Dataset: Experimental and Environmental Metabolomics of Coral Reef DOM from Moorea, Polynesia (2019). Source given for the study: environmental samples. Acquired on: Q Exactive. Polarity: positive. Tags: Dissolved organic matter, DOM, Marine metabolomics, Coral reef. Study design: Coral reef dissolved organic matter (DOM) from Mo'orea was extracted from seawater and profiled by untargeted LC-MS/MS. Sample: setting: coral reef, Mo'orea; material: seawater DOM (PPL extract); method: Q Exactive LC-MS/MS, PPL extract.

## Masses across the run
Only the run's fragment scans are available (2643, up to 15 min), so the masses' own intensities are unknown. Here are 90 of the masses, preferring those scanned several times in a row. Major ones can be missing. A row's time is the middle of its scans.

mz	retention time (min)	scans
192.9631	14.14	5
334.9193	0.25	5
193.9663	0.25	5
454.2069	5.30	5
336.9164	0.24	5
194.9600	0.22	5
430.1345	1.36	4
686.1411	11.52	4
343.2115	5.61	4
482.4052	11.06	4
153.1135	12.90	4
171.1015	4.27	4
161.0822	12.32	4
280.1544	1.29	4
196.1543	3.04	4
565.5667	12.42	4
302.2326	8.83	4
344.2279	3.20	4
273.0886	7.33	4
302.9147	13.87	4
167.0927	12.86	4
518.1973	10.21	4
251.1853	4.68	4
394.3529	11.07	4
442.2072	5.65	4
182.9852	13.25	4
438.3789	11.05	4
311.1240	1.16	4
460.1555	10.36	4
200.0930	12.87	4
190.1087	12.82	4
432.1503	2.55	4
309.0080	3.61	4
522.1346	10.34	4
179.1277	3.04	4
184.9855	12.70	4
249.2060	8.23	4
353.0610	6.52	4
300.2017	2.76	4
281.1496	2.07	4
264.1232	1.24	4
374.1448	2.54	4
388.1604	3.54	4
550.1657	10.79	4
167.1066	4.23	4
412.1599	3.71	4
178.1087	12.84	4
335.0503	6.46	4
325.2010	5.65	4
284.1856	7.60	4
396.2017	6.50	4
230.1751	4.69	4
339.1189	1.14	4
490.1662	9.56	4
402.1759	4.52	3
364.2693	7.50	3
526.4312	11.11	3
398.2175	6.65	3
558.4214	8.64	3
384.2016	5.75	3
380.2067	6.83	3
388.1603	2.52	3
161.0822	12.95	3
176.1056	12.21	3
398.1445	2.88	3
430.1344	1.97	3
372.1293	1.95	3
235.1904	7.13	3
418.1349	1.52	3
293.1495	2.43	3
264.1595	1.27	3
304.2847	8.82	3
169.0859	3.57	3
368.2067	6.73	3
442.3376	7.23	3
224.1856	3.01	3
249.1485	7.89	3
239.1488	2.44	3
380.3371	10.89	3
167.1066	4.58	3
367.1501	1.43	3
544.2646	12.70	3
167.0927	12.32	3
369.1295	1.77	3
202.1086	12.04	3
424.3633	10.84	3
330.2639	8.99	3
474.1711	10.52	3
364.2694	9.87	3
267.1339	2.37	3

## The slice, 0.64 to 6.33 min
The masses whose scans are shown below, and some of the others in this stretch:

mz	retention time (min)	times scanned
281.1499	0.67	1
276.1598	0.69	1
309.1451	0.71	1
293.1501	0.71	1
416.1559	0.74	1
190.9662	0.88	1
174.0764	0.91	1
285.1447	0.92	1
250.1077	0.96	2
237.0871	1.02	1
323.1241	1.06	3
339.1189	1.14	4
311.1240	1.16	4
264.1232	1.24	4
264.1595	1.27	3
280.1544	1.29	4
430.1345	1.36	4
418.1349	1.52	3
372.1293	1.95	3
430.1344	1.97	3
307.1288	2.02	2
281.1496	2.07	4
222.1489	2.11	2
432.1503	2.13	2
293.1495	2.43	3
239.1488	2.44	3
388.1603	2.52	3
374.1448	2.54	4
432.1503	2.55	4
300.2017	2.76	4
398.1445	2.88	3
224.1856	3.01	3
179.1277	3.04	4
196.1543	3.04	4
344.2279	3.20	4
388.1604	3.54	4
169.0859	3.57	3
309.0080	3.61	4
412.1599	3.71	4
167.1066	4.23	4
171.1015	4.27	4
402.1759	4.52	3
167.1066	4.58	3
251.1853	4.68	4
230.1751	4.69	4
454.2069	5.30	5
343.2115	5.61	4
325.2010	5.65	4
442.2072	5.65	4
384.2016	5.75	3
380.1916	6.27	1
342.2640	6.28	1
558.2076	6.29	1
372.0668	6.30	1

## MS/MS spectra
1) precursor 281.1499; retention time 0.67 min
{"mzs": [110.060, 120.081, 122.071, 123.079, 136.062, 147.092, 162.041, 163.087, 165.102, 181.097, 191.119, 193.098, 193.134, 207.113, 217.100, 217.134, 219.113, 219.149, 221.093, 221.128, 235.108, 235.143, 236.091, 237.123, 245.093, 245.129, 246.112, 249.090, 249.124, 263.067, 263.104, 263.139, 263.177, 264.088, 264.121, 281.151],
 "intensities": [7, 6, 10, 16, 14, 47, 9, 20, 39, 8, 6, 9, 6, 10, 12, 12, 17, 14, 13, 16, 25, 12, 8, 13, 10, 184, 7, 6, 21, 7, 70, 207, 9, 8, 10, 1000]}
Assigned product ions: 263.139 C14H19N2O3+, 249.124 C13H17N2O3+, 245.129 C14H17N2O2+, 235.108 C12H15N2O3+, 165.102 C9H13N2O+, 147.092 C9H11N2+. Ion formula C14H21N2O4+; adduct and structure open.

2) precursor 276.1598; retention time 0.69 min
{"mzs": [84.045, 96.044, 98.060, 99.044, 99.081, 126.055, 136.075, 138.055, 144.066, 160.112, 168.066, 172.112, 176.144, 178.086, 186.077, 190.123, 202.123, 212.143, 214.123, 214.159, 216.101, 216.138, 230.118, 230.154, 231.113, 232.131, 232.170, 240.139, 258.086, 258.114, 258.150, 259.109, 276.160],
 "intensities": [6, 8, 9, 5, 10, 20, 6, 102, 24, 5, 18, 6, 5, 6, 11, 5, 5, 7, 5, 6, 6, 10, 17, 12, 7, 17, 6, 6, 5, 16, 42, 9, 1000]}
Assigned ions: 258.150 C16H20NO2+, 144.066 C6H10NO3+, 138.055 C7H8NO2+, 126.055 C6H8NO2+. Ion formula C16H22NO3+; adduct and structure open.

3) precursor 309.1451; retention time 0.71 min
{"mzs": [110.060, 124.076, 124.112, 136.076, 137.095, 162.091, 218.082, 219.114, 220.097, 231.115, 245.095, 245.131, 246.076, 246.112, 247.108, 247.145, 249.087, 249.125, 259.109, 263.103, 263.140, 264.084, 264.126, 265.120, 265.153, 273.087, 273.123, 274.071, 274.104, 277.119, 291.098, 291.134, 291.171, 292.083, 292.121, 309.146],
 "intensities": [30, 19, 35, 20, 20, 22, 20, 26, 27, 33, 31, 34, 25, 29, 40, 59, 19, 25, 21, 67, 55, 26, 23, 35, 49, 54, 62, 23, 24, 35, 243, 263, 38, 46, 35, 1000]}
Ion formula C15H21N2O5+; adduct and structure open.

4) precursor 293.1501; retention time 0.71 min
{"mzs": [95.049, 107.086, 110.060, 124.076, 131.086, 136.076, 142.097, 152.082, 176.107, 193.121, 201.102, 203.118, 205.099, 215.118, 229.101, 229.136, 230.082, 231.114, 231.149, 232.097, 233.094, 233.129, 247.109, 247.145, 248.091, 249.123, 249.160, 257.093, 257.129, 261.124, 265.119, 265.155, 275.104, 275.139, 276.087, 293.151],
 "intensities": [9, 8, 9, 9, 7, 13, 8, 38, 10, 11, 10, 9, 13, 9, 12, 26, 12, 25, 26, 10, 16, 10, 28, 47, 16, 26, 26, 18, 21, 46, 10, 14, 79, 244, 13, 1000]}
Fragment formulas: 275.139 C15H19N2O3+, 261.124 C14H17N2O3+, 247.145 C14H19N2O2+. Ion formula C15H21N2O4+; adduct and structure open.

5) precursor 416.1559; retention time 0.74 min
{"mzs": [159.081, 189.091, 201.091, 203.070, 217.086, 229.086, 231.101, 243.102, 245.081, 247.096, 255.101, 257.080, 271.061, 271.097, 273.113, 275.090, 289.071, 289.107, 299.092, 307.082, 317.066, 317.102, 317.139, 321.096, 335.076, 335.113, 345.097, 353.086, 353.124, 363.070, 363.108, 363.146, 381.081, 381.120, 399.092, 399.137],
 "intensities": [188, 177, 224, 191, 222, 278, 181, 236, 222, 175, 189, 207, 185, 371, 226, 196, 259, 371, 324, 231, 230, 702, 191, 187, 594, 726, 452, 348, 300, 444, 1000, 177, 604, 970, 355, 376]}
Likely formula C18H22O10 ([M+NH4]+, ion C18H26NO10+).

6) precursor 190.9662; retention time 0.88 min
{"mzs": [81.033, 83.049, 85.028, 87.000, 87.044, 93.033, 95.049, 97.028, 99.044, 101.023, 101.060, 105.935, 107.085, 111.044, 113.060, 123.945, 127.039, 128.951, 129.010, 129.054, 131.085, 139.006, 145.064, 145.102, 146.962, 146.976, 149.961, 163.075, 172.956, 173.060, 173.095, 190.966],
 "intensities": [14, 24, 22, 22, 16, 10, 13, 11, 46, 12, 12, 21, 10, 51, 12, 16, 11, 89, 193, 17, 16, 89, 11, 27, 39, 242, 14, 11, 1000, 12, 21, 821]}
Likely formula C7H4Cl2O2 ([M+H]+, ion C7H5Cl2O2+).

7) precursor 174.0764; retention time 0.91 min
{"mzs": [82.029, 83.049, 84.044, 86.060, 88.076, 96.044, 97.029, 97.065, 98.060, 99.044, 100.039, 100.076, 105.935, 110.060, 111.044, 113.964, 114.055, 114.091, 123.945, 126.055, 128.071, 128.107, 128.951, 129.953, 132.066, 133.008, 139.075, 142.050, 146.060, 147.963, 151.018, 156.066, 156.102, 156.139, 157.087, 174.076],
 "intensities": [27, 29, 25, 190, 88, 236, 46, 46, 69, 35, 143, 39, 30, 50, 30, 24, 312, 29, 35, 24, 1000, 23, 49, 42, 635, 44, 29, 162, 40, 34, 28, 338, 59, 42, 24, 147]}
Assigned product ions: 132.066 C5H10NO3+, 128.071 C6H10NO2+. Likely formula C7H11NO4 ([M+H]+, ion C7H12NO4+).

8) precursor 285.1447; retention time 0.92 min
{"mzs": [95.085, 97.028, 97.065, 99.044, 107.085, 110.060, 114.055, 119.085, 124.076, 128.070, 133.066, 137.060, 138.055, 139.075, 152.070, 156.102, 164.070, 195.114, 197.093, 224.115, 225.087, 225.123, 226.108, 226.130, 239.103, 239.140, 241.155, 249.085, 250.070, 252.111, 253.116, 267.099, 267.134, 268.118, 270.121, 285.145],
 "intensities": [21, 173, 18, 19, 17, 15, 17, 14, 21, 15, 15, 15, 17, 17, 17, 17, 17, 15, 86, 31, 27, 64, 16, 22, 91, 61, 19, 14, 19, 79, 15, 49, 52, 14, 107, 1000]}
Fragments: 239.103 C11H15N2O4+, 97.028 C5H5O2+. Likely formula C13H20N2O5 ([M+H]+, ion C13H21N2O5+). Class: Carboxylic acids and derivatives.
Chance of each structure for C13H20N2O5 [M+H]+:
- Palythene, CC=CNC1=C(OC)C(=NCC(=O)O)CC(O)(CO)C1 30%
- not listed 70%

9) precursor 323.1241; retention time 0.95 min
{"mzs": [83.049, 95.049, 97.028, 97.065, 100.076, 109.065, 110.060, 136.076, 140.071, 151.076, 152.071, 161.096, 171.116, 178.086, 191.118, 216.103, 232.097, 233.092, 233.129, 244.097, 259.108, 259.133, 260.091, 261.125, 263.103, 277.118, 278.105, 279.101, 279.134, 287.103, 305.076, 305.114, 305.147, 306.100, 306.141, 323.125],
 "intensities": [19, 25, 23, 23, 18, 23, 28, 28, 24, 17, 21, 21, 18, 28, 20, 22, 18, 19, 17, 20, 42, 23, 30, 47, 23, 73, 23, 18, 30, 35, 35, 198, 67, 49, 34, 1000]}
Assigned ions: 305.114 C15H17N2O5+, 277.118 C14H17N2O4+, 259.108 C14H15N2O3+. Ion formula C15H19N2O6+; adduct and structure open.

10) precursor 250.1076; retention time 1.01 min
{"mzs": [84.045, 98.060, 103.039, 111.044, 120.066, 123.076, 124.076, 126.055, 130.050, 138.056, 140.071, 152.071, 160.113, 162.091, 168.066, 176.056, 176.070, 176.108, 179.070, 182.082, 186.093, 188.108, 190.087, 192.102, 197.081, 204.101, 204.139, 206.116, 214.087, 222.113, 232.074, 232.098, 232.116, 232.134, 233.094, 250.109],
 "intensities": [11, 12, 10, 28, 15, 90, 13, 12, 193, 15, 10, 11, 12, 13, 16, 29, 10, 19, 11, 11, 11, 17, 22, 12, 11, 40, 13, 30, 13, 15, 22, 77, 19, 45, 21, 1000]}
Fragments: 232.098 C13H14NO3+, 204.101 C12H14NO2+, 130.050 C5H8NO3+, 111.044 C6H7O2+. Ion formula C13H16NO4+; adduct and structure open.

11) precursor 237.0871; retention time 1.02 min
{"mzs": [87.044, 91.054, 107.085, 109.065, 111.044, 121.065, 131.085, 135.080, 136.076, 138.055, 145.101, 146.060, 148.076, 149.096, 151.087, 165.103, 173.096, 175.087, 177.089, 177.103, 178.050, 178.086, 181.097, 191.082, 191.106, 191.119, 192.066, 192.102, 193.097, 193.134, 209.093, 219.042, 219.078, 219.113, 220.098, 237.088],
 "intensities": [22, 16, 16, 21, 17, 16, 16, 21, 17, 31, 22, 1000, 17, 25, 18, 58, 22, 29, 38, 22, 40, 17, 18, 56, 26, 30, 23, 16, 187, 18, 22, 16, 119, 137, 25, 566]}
Assigned product ions: 193.097 C10H13N2O2+, 146.060 C9H8NO+. Ion formula C11H13N2O4+; adduct and structure open.
Chance of each structure for C11H12N2O4 [M+H]+:
- 3-(3-hydroxy-2-oxo-2,3-dihydro-1H-indol-3-yl)-alanine, NC(CC1(O)C(=O)Nc2ccccc21)C(=O)O 34%
- O=C(O)C(Cc1c[nH]c2ccc(O)cc12)NO 6%
- Formylkynurenine, NC(CC(=O)c1ccccc1NC=O)C(=O)O 4%
- not listed 56%

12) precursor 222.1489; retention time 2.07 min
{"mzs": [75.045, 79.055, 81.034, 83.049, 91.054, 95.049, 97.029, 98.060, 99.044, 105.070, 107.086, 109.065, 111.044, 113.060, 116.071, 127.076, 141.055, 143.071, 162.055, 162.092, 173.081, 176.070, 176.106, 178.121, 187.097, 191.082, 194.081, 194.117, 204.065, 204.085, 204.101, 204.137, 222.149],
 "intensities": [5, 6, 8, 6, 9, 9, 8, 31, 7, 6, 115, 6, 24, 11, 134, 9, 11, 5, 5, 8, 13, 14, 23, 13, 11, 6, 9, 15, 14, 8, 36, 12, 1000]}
Fragments: 116.071 C5H10NO2+, 107.086 C8H11+. Ion formula C13H20NO2+; adduct and structure open.

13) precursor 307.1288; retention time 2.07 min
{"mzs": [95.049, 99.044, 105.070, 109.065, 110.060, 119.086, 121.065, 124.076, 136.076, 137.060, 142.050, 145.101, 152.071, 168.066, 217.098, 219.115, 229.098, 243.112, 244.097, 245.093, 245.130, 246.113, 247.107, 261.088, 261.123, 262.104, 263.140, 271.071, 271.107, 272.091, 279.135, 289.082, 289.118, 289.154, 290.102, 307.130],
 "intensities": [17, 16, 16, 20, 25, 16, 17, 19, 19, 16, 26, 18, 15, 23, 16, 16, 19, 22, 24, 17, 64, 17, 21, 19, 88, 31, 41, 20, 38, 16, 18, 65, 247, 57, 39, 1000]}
Assigned product ions: 290.102 C15H16NO5+, 289.118 C15H17N2O4+, 263.140 C14H19N2O3+, 261.123 C14H17N2O3+. Ion formula C15H19N2O5+; adduct and structure open.

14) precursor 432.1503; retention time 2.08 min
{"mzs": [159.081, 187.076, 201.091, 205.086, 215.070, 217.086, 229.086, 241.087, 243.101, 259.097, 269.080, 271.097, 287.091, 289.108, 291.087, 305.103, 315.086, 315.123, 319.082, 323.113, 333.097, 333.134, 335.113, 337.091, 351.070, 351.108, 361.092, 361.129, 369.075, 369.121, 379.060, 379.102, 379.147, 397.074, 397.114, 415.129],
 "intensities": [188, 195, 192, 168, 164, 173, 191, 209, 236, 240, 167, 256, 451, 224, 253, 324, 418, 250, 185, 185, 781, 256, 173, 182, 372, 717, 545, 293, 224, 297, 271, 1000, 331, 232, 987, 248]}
Fragment formulas: 397.114 C18H21O10+, 379.102 C18H19O9+. Ion formula C18H26NO11+; adduct and structure open.

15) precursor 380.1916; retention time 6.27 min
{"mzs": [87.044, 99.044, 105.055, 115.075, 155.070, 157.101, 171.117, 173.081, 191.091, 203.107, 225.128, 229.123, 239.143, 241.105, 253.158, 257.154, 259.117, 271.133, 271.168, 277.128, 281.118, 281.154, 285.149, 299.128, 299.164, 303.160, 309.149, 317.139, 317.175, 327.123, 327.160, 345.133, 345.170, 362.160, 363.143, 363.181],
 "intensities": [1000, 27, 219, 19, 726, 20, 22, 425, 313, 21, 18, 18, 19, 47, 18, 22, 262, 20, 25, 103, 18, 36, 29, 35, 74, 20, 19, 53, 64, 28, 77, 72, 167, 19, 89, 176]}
Fragments: 259.117 C12H19O6+, 191.091 C8H15O5+, 173.081 C8H13O4+, 155.070 C8H11O3+, 105.055 C4H9O3+, 87.044 C4H7O2+. Tentatively CC(O)CC(=O)OC(C)CC(=O)OC(C)CC(=O)OC(C)CC(=O)O (C16H26O9, [M+NH4]+).
Chance of each structure for C16H26O9 [M+NH4]+:
- CC(O)CC(=O)OC(C)CC(=O)OC(C)CC(=O)OC(C)CC(=O)O 70%
- not listed 30%

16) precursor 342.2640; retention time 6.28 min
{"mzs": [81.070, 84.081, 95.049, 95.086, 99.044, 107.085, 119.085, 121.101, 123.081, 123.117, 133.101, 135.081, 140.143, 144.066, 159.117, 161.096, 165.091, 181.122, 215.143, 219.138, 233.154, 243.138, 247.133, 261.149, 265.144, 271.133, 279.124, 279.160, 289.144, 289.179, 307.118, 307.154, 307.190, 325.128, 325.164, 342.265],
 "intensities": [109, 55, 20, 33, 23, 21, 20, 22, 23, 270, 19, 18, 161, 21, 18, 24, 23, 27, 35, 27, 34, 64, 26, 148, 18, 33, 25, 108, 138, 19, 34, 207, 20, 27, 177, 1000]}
Fragments: 181.122 C11H17O2+, 140.143 C9H18N+, 123.117 C9H15+, 95.086 C7H11+, 84.081 C5H10N+, 81.070 C6H9+. Best ion formula, uncertain: C19H36NO4+.

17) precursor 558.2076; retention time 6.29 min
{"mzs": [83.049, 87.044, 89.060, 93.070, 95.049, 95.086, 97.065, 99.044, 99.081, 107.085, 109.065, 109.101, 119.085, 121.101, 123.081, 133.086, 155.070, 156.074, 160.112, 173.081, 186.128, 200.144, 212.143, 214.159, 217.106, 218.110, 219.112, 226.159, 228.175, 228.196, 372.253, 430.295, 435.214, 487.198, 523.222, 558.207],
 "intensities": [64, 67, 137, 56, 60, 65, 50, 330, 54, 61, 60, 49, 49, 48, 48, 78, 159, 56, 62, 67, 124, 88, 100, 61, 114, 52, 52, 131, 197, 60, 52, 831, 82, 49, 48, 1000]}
Small ions: 173.081 C8H13O4+, 155.070 C8H11O3+, 133.086 C6H13O3+, 99.044 C5H7O2+, 89.060 C4H9O2+.

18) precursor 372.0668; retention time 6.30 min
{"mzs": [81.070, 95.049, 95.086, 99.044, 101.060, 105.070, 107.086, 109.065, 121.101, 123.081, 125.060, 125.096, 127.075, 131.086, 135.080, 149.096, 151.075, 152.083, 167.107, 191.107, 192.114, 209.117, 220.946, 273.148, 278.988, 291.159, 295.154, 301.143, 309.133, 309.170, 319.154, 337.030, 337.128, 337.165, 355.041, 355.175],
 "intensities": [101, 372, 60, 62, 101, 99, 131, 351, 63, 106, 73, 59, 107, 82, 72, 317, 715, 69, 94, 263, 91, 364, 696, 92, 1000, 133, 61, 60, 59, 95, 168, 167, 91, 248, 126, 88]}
Mass differences fit NH3 to 355.041, H2O + NH3 to 337.030. Small ions: 151.075 C9H11O2+, 149.096 C10H13O+, 109.065 C7H9O+, 107.086 C8H11+, 95.049 C6H7O+. Tentative formulas, best first: C15H19NO6PS+, score 0.22; C16H19ClNO5S+, score 0.13.

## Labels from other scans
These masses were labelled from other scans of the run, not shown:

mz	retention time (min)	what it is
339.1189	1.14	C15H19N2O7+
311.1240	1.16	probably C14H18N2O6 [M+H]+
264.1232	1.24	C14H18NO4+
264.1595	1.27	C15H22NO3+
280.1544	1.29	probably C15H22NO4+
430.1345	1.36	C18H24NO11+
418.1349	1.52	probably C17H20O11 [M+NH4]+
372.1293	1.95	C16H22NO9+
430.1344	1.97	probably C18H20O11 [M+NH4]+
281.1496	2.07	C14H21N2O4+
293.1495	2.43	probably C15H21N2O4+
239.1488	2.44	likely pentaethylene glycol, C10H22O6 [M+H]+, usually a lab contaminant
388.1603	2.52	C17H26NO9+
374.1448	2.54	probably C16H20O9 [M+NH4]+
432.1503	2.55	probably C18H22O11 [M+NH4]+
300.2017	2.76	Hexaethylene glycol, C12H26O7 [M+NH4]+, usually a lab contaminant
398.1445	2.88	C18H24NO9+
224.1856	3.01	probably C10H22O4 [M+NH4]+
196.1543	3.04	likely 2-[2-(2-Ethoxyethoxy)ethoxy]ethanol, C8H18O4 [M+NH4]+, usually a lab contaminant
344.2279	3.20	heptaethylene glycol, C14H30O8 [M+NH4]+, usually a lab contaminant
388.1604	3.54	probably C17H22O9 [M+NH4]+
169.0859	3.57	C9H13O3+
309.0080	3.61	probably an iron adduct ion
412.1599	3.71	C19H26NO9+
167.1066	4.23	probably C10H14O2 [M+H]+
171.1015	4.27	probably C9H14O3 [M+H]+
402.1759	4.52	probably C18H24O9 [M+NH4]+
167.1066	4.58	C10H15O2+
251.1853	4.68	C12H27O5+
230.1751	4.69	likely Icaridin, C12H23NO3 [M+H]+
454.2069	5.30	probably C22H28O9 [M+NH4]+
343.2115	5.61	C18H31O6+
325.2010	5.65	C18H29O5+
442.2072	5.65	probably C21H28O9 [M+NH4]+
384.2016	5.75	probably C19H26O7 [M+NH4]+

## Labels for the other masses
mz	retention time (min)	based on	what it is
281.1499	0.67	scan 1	C14H21N2O4+
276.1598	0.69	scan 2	C16H22NO3+
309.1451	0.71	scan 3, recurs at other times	C15H21N2O5+ (perhaps background, or a peak's tail)
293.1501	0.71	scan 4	C15H21N2O4+
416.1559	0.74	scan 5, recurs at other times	probably C18H22O10 [M+NH4]+ (perhaps background, or a peak's tail)
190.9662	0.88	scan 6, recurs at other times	probably C7H4Cl2O2 [M+H]+ (perhaps background, or a peak's tail)
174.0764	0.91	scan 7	probably C7H11NO4 [M+H]+
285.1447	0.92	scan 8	probably C13H20N2O5 [M+H]+
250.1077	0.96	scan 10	C13H16NO4+
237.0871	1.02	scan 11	C11H13N2O4+
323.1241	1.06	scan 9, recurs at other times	C15H19N2O6+ (perhaps background, or a peak's tail)
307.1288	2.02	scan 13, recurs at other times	C15H19N2O5+ (perhaps background, or a peak's tail)
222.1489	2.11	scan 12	C13H20NO2+
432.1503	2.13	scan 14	C18H26NO11+
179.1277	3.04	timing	probably [M+H]+ of the molecule that gives 196.1543 (likely 2-[2-(2-Ethoxyethoxy)ethoxy]ethanol), usually a lab contaminant
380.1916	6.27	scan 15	tentatively CC(O)CC(=O)OC(C)CC(=O)OC(C)CC(=O)OC(C)CC(=O)O, C16H26O9 [M+NH4]+
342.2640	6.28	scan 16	tentatively C19H36NO4+
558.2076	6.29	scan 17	unknown
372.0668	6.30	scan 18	unknown

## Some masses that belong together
- At 3.04 min, 2 masses probably come from one molecule, likely 2-[2-(2-Ethoxyethoxy)ethoxy]ethanol (C8H18O4), usually a lab contaminant: 196.1543 [M+NH4]+ and 179.1277 [M+H]+.